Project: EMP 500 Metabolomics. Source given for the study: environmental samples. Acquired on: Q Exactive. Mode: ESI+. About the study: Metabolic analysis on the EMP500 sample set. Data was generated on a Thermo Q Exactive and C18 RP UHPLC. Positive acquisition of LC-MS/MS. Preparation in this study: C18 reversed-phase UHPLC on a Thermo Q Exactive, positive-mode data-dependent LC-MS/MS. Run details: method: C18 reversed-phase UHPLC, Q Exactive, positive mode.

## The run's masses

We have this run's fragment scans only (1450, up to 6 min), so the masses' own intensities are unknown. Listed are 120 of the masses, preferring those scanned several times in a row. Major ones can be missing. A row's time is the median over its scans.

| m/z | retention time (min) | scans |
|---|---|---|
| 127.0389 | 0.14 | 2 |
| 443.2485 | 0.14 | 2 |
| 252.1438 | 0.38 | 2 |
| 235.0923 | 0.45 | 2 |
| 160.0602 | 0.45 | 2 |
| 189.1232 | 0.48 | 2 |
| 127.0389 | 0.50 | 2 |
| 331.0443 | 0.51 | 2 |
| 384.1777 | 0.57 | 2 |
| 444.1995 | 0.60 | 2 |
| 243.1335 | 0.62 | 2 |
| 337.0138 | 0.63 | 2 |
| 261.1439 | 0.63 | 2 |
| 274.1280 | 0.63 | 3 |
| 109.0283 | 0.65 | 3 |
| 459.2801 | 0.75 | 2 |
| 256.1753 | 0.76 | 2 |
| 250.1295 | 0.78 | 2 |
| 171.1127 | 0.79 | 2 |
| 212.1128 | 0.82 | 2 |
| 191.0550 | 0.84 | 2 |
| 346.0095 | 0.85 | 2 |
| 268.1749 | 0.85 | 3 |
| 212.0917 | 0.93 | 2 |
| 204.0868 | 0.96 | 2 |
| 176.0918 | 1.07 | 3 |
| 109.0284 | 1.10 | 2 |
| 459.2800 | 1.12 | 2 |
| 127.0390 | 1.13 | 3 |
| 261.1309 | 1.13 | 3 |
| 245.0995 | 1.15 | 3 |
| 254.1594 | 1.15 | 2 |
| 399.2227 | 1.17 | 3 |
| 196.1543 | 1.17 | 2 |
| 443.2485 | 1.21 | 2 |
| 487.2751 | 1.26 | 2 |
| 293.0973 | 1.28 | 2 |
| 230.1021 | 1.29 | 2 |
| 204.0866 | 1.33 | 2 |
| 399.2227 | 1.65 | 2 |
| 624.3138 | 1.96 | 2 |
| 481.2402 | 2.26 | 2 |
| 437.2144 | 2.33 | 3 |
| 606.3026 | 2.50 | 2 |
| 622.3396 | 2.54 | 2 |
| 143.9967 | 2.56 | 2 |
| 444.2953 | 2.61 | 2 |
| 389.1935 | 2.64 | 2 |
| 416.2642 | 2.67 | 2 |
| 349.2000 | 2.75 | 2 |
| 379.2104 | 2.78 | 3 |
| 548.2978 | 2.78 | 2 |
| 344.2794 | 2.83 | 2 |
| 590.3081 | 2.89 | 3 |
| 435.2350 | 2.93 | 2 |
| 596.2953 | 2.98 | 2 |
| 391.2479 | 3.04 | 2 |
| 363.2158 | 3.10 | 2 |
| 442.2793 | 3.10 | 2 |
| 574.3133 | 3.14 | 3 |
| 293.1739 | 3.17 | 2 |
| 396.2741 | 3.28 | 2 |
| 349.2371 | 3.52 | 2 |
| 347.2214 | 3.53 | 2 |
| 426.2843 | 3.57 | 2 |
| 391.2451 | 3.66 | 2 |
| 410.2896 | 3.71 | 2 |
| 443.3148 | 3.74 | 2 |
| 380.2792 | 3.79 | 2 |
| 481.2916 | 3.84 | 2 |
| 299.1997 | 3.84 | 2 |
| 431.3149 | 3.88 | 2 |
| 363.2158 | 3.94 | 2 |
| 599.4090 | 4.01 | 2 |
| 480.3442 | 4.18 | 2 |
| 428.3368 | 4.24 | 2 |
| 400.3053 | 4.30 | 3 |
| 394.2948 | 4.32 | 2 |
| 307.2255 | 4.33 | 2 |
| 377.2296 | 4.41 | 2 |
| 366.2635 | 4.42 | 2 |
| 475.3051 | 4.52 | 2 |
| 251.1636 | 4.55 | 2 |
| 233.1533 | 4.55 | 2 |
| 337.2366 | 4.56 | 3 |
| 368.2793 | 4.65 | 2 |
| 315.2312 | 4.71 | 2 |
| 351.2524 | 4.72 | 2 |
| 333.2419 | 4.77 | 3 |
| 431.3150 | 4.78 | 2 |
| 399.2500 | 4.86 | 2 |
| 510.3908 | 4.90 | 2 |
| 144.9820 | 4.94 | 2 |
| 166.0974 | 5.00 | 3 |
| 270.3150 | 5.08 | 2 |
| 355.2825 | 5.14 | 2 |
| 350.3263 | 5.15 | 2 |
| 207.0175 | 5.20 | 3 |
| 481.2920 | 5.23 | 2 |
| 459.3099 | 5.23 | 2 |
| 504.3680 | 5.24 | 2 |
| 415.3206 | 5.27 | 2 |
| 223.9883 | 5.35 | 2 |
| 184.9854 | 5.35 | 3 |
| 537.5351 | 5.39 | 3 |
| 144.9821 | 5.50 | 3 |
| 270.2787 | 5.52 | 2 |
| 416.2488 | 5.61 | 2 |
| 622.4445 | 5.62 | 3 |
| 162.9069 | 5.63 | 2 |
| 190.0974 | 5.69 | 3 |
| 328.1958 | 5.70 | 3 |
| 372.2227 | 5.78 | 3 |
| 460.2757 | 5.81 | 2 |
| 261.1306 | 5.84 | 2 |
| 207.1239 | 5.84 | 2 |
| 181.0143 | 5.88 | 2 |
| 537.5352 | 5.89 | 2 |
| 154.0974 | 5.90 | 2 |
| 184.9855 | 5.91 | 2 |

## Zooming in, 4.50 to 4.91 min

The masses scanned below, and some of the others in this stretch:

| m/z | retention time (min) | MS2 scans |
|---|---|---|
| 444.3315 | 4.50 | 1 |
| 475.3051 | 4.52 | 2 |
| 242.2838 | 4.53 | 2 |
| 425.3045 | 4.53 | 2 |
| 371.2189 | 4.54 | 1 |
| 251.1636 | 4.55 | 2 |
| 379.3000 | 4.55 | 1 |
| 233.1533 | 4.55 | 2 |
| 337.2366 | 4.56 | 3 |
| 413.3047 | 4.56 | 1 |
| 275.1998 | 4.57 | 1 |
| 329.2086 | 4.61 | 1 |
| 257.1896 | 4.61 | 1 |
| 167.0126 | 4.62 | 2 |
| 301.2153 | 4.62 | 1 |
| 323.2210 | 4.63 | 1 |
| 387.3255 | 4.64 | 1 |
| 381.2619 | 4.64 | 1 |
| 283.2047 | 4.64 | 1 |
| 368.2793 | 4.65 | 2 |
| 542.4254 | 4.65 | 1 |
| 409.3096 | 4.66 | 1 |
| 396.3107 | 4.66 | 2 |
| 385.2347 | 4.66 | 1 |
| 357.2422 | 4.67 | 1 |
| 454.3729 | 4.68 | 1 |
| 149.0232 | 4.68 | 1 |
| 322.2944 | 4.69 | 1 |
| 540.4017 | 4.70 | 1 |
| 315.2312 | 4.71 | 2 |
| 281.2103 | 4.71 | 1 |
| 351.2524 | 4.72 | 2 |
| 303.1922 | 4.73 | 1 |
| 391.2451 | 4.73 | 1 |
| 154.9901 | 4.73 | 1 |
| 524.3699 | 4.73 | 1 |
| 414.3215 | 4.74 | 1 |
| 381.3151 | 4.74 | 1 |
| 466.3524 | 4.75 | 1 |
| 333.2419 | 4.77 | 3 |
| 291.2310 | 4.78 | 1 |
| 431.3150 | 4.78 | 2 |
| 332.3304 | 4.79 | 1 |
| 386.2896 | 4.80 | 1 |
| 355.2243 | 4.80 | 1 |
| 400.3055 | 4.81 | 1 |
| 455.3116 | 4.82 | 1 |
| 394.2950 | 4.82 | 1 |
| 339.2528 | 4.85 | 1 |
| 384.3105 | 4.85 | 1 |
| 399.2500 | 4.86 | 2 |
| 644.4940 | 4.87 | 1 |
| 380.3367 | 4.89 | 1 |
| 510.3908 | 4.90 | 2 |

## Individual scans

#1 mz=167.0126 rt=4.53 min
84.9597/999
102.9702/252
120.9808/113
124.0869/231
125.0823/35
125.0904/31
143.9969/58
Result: Probably not a sample metabolite as such: calcium adduct ion, CaC5H7N2O2+. Confidence 0.89.

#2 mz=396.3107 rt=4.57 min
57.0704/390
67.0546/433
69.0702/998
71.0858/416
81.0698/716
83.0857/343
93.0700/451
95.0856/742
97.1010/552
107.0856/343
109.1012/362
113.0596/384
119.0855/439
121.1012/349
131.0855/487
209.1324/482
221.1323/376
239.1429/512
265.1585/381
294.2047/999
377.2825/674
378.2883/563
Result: C23H42NO4+; most likely C23H38O4 as [M+NH4]+. No structure assigned. This scan alone may not settle the call. Confidence 0.76.
Chance of each structure for C23H38O4 [M+NH4]+: Trimoprostil, CCCCC(C)(C)C(O)C=CC1C(C)CC(=O)C1CC=CCCCC(=O)O: 14% | Meteneprost, C=C1CC(O)C(C=CC(O)C(C)(C)CCCC)C1CC=CCCCC(=O)O: 6% | CCCCC(C)(C)C(O)C=CC1C(CC=CCCCC(=O)OC)=CCC1O: 5% | CCCCC(C)CC(O)C=CC1C(O)CC2C=C(CCCCC(=O)O)CC21: 3% | CCCCC(C)(C)C(O)C=CC1C2CCC(O2)C1CC=CCCCC(=O)O: 3% | other: 69%
Peak formulas, by exact mass: 57.0704 C4H9+ | 67.0546 C5H7+ | 69.0702 C5H9+ | 71.0858 C5H11+ | 81.0698 C6H9+ | 83.0857 C6H11+ | 93.0700 C7H9+ | 95.0856 C7H11+ | 97.1010 C7H13+ | 107.0856 C8H11+ | 109.1012 C8H13+ | 113.0596 C6H9O2+ | 119.0855 C9H11+ | 121.1012 C9H13+ | 131.0855 C10H11+ | 209.1324 C16H17+

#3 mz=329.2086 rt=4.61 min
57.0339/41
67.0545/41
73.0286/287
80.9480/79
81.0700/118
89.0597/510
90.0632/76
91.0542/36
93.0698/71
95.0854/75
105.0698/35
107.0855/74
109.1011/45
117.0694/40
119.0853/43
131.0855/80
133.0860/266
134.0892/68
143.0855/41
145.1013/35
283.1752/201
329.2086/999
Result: C19H30NaO3+; most likely C19H30O3 as [M+Na]+. No structure assigned. Confidence 0.77.
Peak formulas, by exact mass: 57.0339 C3H5O+ | 67.0545 C5H7+ | 73.0286 C3H5O2+ | 81.0700 C6H9+ | 91.0542 C7H7+ | 93.0698 C7H9+ | 95.0854 C7H11+ | 105.0698 C8H9+ | 107.0855 C8H11+ | 109.1011 C8H13+ | 117.0694 C9H9+ | 119.0853 C9H11+ | 131.0855 C10H11+ | 143.0855 C11H11+ | 145.1013 C11H13+ | 329.2086 precursor

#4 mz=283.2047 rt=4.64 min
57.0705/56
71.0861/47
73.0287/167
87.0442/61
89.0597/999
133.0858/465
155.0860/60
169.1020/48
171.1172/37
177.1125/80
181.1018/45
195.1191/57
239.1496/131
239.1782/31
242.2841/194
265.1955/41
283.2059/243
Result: Ion formula probably C20H27O+. This scan alone may not settle the call. Much of the strong signal is not assigned to this ion.

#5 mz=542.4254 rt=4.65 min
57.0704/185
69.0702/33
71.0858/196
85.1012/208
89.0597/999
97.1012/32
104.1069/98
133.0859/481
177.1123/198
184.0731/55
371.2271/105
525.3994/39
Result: Tentatively CCCCCCCCCCCOCCOCCOCCOCCOCCOCCOCCOCCO or a related isomer (C27H56O9, [M+NH4]+). Confidence 0.60.
Peak formulas, by exact mass: 57.0704 C4H9+ | 71.0858 C5H11+ | 85.1012 C6H13+ | 89.0597 C4H9O2+ | 133.0859 C6H13O3+ | 177.1123 C8H17O4+ | 371.2271 C16H35O9+

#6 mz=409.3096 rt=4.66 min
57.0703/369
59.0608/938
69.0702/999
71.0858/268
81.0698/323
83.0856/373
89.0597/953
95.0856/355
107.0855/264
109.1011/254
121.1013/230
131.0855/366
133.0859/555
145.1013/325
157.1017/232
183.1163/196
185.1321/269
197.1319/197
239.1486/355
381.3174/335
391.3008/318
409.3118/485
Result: Ion formula probably C28H41O2+. Confidence 0.63.
Peak formulas, by exact mass: 57.0703 C4H9+ | 69.0702 C5H9+ | 71.0858 C5H11+ | 81.0698 C6H9+ | 83.0856 C6H11+ | 95.0856 C7H11+ | 107.0855 C8H11+ | 109.1011 C8H13+ | 121.1013 C9H13+ | 131.0855 C10H11+ | 145.1013 C11H13+ | 157.1017 C12H13+ | 183.1163 C14H15+ | 185.1321 C14H17+ | 197.1319 C15H17+ | 391.3008 C28H39O+ | 409.3118 precursor

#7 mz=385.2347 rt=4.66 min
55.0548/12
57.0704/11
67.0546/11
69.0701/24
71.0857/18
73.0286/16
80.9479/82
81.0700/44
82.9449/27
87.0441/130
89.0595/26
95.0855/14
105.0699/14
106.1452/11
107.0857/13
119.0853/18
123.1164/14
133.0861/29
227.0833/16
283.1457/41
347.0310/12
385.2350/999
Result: Ion formula probably C22H34NaO4+. Confidence 0.73.
Chance of each structure for C22H34O4 [M+Na]+: CCCCC=CCCCCCCCCCC1=C(O)C(=O)C=C(OC)C1=O: 34% | CCCCC=CCCCCCCCCCC1=C(O)C(=O)C(C)=C(O)C1=O: 5% | other: 61%
Peak formulas, by exact mass: 55.0548 C4H7+ | 57.0704 C4H9+ | 67.0546 C5H7+ | 69.0701 C5H9+ | 71.0857 C5H11+ | 73.0286 C3H5O2+ | 81.0700 C6H9+ | 87.0441 C4H7O2+ | 95.0855 C7H11+ | 105.0699 C8H9+ | 107.0857 C8H11+ | 119.0853 C9H11+ | 123.1164 C9H15+ | 385.2350 precursor

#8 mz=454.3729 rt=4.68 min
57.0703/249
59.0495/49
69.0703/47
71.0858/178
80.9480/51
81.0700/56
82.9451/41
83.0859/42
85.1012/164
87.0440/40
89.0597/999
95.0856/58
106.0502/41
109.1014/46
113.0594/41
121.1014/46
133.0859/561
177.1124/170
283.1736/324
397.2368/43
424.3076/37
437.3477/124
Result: Tentatively CCCCCCCCCCCOCCOCCOCCOCCOCCOCCO or a related isomer (C23H48O7, [M+NH4]+). Confidence 0.65.
Peak formulas, by exact mass: 57.0703 C4H9+ | 59.0495 C3H7O+ | 69.0703 C5H9+ | 71.0858 C5H11+ | 81.0700 C6H9+ | 83.0859 C6H11+ | 85.1012 C6H13+ | 87.0440 C4H7O2+ | 89.0597 C4H9O2+ | 95.0856 C7H11+ | 109.1014 C8H13+ | 113.0594 C6H9O2+ | 121.1014 C9H13+ | 133.0859 C6H13O3+ | 177.1124 C8H17O4+ | 437.3477 C23H49O7+

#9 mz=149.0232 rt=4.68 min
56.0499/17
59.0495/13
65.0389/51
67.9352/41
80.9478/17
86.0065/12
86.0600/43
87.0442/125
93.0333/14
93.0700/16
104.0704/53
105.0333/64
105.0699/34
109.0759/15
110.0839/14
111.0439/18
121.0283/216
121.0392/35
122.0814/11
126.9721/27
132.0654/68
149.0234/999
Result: Ion formula probably C8H5O3+.

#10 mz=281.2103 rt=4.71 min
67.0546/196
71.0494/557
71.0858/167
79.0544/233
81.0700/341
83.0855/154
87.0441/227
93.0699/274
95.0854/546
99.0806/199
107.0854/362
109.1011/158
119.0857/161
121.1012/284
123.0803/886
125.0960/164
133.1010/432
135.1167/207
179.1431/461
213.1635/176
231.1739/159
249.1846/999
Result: Composition C17H29O3+; not identified further. Confidence 1.00.
Peak formulas, by exact mass: 67.0546 C5H7+ | 71.0494 C4H7O+ | 71.0858 C5H11+ | 79.0544 C6H7+ | 81.0700 C6H9+ | 83.0855 C6H11+ | 87.0441 C4H7O2+ | 93.0699 C7H9+ | 95.0854 C7H11+ | 99.0806 C6H11O+ | 107.0854 C8H11+ | 109.1011 C8H13+ | 119.0857 C9H11+ | 121.1012 C9H13+ | 123.0803 C8H11O+ | 125.0960 C8H13O+ | 133.1010 C10H13+ | 135.1167 C10H15+ | 179.1431 C12H19O+ | 213.1635 C16H21+ | 231.1739 C16H23O+ | 249.1846 C16H25O2+

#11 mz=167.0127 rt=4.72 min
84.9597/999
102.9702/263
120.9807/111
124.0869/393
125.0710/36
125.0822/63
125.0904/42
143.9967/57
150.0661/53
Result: Probably not a sample metabolite as such: calcium adduct ion, CaC5H7N2O2+. Confidence 0.89.

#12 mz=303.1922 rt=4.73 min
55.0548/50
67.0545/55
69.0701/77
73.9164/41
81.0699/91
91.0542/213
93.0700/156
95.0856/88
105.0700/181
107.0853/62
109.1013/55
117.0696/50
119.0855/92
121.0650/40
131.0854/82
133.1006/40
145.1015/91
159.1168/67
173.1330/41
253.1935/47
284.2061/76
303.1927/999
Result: Ion formula probably C17H28NaO3+. Confidence 0.51.
Peak formulas, by exact mass: 55.0548 C4H7+ | 67.0545 C5H7+ | 69.0701 C5H9+ | 81.0699 C6H9+ | 91.0542 C7H7+ | 93.0700 C7H9+ | 95.0856 C7H11+ | 105.0700 C8H9+ | 107.0853 C8H11+ | 109.1013 C8H13+ | 117.0696 C9H9+ | 119.0855 C9H11+ | 121.0650 C8H9O+ | 131.0854 C10H11+ | 133.1006 C10H13+ | 145.1015 C11H13+ | 159.1168 C12H15+ | 173.1330 C13H17+ | 303.1927 precursor

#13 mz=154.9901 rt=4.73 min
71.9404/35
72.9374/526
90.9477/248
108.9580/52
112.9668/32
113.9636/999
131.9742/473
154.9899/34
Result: Likely inorganic or metal-containing ion. Confidence 0.80.

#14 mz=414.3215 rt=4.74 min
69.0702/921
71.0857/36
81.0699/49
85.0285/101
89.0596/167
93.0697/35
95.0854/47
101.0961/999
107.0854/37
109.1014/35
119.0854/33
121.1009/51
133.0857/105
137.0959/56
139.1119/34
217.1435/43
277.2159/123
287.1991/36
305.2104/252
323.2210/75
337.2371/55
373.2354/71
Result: Ion formula probably C23H44NO5+. Confidence 0.63.
Peak formulas, by exact mass: 69.0702 C5H9+ | 81.0699 C6H9+ | 85.0285 C4H5O2+ | 95.0854 C7H11+ | 101.0961 C6H13O+ | 121.1009 C9H13+ | 137.0959 C9H13O+ | 217.1435 C11H21O4+ | 337.2371 C20H33O4+

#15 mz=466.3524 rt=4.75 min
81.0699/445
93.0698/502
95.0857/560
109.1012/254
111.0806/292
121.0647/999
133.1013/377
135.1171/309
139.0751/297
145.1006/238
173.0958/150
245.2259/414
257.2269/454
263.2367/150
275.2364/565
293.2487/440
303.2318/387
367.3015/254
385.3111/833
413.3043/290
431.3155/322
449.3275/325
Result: Ion formula probably C27H48NO5+. Confidence 0.88.
Peak formulas, by exact mass: 81.0699 C6H9+ | 93.0698 C7H9+ | 95.0857 C7H11+ | 109.1012 C8H13+ | 111.0806 C7H11O+ | 121.0647 C8H9O+ | 133.1013 C10H13+ | 135.1171 C10H15+ | 139.0751 C8H11O2+ | 145.1006 C11H13+ | 173.0958 C12H13O+ | 245.2259 C18H29+ | 257.2269 C19H29+ | 263.2367 C18H31O+ | 275.2364 C19H31O+ | 293.2487 C19H33O2+ | 303.2318 C20H31O2+ | 385.3111 C26H41O2+ | 413.3043 C27H41O3+ | 431.3155 C27H43O4+ | 449.3275 C27H45O5+

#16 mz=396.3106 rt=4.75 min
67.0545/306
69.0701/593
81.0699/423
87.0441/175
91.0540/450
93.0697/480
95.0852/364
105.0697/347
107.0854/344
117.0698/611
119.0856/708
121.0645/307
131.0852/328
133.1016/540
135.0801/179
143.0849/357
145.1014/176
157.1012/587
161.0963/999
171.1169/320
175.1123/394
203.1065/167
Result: Composition C23H42NO4+; not identified further. Confidence 1.00.
Peak formulas, by exact mass: 67.0545 C5H7+ | 69.0701 C5H9+ | 81.0699 C6H9+ | 87.0441 C4H7O2+ | 91.0540 C7H7+ | 93.0697 C7H9+ | 95.0852 C7H11+ | 105.0697 C8H9+ | 107.0854 C8H11+ | 117.0698 C9H9+ | 119.0856 C9H11+ | 121.0645 C8H9O+ | 131.0852 C10H11+ | 133.1016 C10H13+ | 135.0801 C9H11O+ | 143.0849 C11H11+ | 145.1014 C11H13+ | 157.1012 C12H13+ | 161.0963 C11H13O+ | 171.1169 C13H15+ | 175.1123 C12H15O+ | 203.1065 C13H15O2+

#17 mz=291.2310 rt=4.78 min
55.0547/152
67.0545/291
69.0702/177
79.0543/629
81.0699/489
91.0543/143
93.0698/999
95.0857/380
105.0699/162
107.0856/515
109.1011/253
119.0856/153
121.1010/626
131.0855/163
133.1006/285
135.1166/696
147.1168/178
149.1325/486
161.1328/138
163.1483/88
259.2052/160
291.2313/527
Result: Composition C19H31O2+; not identified further. Confidence 1.00.
Peak formulas, by exact mass: 55.0547 C4H7+ | 67.0545 C5H7+ | 69.0702 C5H9+ | 79.0543 C6H7+ | 81.0699 C6H9+ | 91.0543 C7H7+ | 93.0698 C7H9+ | 95.0857 C7H11+ | 105.0699 C8H9+ | 107.0856 C8H11+ | 109.1011 C8H13+ | 119.0856 C9H11+ | 121.1010 C9H13+ | 131.0855 C10H11+ | 133.1006 C10H13+ | 135.1166 C10H15+ | 147.1168 C11H15+ | 149.1325 C11H17+ | 161.1328 C12H17+ | 163.1483 C12H19+ | 259.2052 C18H27O+ | 291.2313 precursor

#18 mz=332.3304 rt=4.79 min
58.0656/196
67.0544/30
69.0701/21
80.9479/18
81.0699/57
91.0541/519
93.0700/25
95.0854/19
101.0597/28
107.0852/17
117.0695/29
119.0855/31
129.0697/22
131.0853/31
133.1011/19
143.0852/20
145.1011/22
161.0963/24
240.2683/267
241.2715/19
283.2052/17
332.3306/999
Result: Likely Benzyl-dimethyl-tetradecylammonium, CCCCCCCCCCCCCC[N+](C)(C)Cc1ccccc1 or a close isomer (C23H42N, [M]+). Confidence 0.82. Class: Benzene and substituted derivatives.
Peak formulas, by exact mass: 58.0656 C3H8N+ | 67.0544 C5H7+ | 69.0701 C5H9+ | 81.0699 C6H9+ | 91.0541 C7H7+ | 93.0700 C7H9+ | 117.0695 C9H9+ | 119.0855 C9H11+ | 131.0853 C10H11+ | 145.1011 C11H13+ | 240.2683 C16H34N+ | 332.3306 precursor

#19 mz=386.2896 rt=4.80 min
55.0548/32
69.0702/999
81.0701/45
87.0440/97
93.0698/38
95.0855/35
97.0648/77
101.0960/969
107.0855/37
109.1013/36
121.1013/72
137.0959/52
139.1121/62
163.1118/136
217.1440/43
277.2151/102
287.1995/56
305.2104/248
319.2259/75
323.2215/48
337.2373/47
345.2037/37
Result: C21H40NO5+; most likely C21H36O5 as [M+NH4]+. No structure assigned. Confidence 0.89.
Peak formulas, by exact mass: 69.0702 C5H9+ | 81.0701 C6H9+ | 87.0440 C4H7O2+ | 97.0648 C6H9O+ | 101.0960 C6H13O+ | 121.1013 C9H13+ | 137.0959 C9H13O+ | 139.1121 C9H15O+ | 163.1118 C11H15O+ | 217.1440 C11H21O4+ | 277.2151 C18H29O2+ | 287.1995 C19H27O2+ | 305.2104 C19H29O3+ | 319.2259 C20H31O3+ | 323.2215 C19H31O4+ | 337.2373 C20H33O4+

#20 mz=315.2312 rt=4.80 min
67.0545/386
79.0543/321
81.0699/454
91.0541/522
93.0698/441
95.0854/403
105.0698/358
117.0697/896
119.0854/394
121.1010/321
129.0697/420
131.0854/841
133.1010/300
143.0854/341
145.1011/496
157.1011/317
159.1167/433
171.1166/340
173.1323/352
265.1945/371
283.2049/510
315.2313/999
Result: A weak lead: FA 20:5;O methyl ester, C21H32O3, [M+H-H2O]+. Confidence 0.84.
Peak formulas, by exact mass: 67.0545 C5H7+ | 79.0543 C6H7+ | 81.0699 C6H9+ | 91.0541 C7H7+ | 93.0698 C7H9+ | 95.0854 C7H11+ | 105.0698 C8H9+ | 117.0697 C9H9+ | 119.0854 C9H11+ | 121.1010 C9H13+ | 129.0697 C10H9+ | 131.0854 C10H11+ | 133.1010 C10H13+ | 143.0854 C11H11+ | 145.1011 C11H13+ | 157.1011 C12H13+ | 159.1167 C12H15+ | 171.1166 C13H15+ | 173.1323 C13H17+ | 265.1945 C20H25+ | 283.2049 C20H27O+ | 315.2313 precursor

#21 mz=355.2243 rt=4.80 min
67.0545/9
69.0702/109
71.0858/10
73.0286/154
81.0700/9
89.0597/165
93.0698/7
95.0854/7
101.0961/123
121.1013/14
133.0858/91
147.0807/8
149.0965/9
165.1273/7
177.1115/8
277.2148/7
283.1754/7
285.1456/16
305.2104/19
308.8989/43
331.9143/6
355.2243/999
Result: Low-mass fragments fit 149.0965 C10H13O+, 133.0858 C6H13O3+, 121.1013 C9H13+, 101.0961 C6H13O+, 89.0597 C4H9O2+, 81.0700 C6H9+, 73.0286 C3H5O2+, 71.0858 C5H11+, 69.0702 C5H9+, 67.0545 C5H7+. Formula candidates: C16H36O6P+, score 0.32. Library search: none.

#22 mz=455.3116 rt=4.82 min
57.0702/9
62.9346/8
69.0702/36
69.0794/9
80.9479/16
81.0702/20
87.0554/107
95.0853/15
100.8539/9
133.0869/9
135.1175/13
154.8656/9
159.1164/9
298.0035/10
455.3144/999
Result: Low-mass fragments fit 159.1164 C12H15+, 135.1175 C10H15+, 95.0853 C7H11+, 87.0554 C3H7N2O+, 81.0702 C6H9+, 69.0702 C5H9+, 57.0702 C4H9+. Formula candidates: C24H43N2O6+, score 0.28. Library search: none.

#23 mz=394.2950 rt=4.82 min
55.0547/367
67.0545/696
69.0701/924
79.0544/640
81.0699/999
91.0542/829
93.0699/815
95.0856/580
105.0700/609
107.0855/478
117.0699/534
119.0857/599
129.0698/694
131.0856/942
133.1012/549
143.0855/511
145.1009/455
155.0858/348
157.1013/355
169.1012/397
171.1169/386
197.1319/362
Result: Composition C23H40NO4+; not identified further. Confidence 1.00.
Peak formulas, by exact mass: 55.0547 C4H7+ | 67.0545 C5H7+ | 69.0701 C5H9+ | 79.0544 C6H7+ | 81.0699 C6H9+ | 91.0542 C7H7+ | 93.0699 C7H9+ | 95.0856 C7H11+ | 105.0700 C8H9+ | 107.0855 C8H11+ | 117.0699 C9H9+ | 119.0857 C9H11+ | 129.0698 C10H9+ | 131.0856 C10H11+ | 133.1012 C10H13+ | 143.0855 C11H11+ | 145.1009 C11H13+ | 155.0858 C12H11+ | 157.1013 C12H13+ | 169.1012 C13H13+ | 171.1169 C13H15+ | 197.1319 C15H17+

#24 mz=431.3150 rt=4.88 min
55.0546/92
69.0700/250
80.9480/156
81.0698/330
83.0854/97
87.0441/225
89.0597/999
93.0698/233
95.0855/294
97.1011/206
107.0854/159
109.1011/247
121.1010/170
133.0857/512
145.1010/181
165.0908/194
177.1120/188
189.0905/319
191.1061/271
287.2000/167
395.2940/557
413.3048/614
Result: Composition C27H43O4+; not identified further. Confidence 1.00.
Peak formulas, by exact mass: 55.0546 C4H7+ | 69.0700 C5H9+ | 81.0698 C6H9+ | 83.0854 C6H11+ | 87.0441 C4H7O2+ | 93.0698 C7H9+ | 95.0855 C7H11+ | 97.1011 C7H13+ | 107.0854 C8H11+ | 109.1011 C8H13+ | 121.1010 C9H13+ | 145.1010 C11H13+ | 165.0908 C10H13O2+ | 189.0905 C12H13O2+ | 191.1061 C12H15O2+ | 287.2000 C19H27O2+ | 395.2940 C27H39O2+ | 413.3048 C27H41O3+

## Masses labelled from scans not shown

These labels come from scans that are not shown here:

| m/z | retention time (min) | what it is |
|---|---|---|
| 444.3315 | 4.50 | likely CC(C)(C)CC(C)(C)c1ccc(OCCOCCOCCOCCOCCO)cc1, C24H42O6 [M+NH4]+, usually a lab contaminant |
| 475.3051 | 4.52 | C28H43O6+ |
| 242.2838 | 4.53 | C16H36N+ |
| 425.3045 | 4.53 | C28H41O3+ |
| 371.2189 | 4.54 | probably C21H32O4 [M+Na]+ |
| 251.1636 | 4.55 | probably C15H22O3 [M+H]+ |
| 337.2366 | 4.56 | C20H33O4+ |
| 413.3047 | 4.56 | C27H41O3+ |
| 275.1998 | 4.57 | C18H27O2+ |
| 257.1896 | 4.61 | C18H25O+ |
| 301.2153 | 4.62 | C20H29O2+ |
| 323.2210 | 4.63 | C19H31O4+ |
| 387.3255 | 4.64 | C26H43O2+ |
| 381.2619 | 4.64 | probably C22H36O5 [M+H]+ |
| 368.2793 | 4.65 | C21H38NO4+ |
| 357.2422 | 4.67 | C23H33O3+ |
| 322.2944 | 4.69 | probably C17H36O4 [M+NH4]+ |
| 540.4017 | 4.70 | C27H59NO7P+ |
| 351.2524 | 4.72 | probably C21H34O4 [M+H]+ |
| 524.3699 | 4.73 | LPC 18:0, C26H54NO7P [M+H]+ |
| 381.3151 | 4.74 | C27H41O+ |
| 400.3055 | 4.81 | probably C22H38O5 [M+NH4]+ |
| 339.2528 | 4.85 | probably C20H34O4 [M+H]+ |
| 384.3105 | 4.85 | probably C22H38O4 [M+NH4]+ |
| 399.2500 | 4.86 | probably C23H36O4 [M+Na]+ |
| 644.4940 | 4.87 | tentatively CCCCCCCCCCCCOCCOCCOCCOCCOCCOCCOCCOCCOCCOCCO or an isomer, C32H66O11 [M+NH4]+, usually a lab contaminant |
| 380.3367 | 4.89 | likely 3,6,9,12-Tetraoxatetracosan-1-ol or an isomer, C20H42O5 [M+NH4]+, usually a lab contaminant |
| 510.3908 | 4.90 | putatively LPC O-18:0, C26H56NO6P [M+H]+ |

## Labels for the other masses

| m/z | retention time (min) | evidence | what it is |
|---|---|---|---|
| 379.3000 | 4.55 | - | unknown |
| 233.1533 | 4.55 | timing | probably [M+H-H2O]+ of the molecule that gives 251.1636 (C15H22O3) |
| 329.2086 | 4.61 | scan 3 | probably C19H30O3 [M+Na]+ |
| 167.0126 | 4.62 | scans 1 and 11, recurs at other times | probably a calcium adduct ion (perhaps background, or a peak's tail) |
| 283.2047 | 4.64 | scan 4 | tentatively C20H27O+ (the spectrum may be mixed) |
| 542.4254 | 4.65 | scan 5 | tentatively CCCCCCCCCCCOCCOCCOCCOCCOCCOCCOCCOCCO or an isomer, C27H56O9 [M+NH4]+, usually a lab contaminant |
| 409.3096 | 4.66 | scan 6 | tentatively C28H41O2+ |
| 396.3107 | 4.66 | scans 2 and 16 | probably C23H38O4 [M+NH4]+ |
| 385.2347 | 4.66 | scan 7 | tentatively C22H34NaO4+ |
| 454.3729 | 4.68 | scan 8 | tentatively CCCCCCCCCCCOCCOCCOCCOCCOCCOCCO or an isomer, C23H48O7 [M+NH4]+, usually a lab contaminant |
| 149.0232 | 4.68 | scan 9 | tentatively C8H5O3+ |
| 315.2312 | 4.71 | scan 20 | tentatively FA 20:5;O methyl ester, C21H32O3 [M+H-H2O]+ |
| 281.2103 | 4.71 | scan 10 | C17H29O3+ |
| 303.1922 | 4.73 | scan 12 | tentatively C17H28NaO3+ |
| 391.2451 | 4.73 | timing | probably [M+Na]+ of the molecule that gives 386.2896 (C21H36O5) |
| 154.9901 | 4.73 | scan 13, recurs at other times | probably an inorganic or metal-containing ion (perhaps background, or a peak's tail) |
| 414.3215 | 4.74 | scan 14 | tentatively C23H44NO5+ |
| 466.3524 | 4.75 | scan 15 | tentatively C27H48NO5+ |
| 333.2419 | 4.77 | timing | probably [M+H]+ of the molecule that gives 315.2312 (tentatively FA 20:5;O methyl ester) |
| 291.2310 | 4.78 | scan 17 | C19H31O2+ |
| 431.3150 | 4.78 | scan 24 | C27H43O4+ |
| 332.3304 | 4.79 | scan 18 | likely Benzyl-dimethyl-tetradecylammonium or an isomer, C23H42N [M]+, usually a lab contaminant |
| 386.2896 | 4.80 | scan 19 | probably C21H36O5 [M+NH4]+ |
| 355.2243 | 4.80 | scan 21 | unknown |
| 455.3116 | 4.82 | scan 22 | unknown |
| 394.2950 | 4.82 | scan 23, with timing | probably [M+NH4]+ of the molecule that gives 399.2500 (C23H36O4) |

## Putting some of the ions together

- At 4.55 min, 2 masses probably come from one molecule, C15H22O3: 251.1636 [M+H]+ and 233.1533 [M+H-H2O]+.
- At 4.71 min, 2 masses probably come from one molecule, tentatively FA 20:5;O methyl ester (C21H32O3): 315.2312 [M+H-H2O]+ and 333.2419 [M+H]+.
- At 4.80 min, 2 masses probably come from one molecule, C21H36O5: 386.2896 [M+NH4]+ and 391.2451 [M+Na]+.
- At 4.86 min, 2 masses probably come from one molecule, C23H36O4: 399.2500 [M+Na]+ and 394.2950 [M+NH4]+.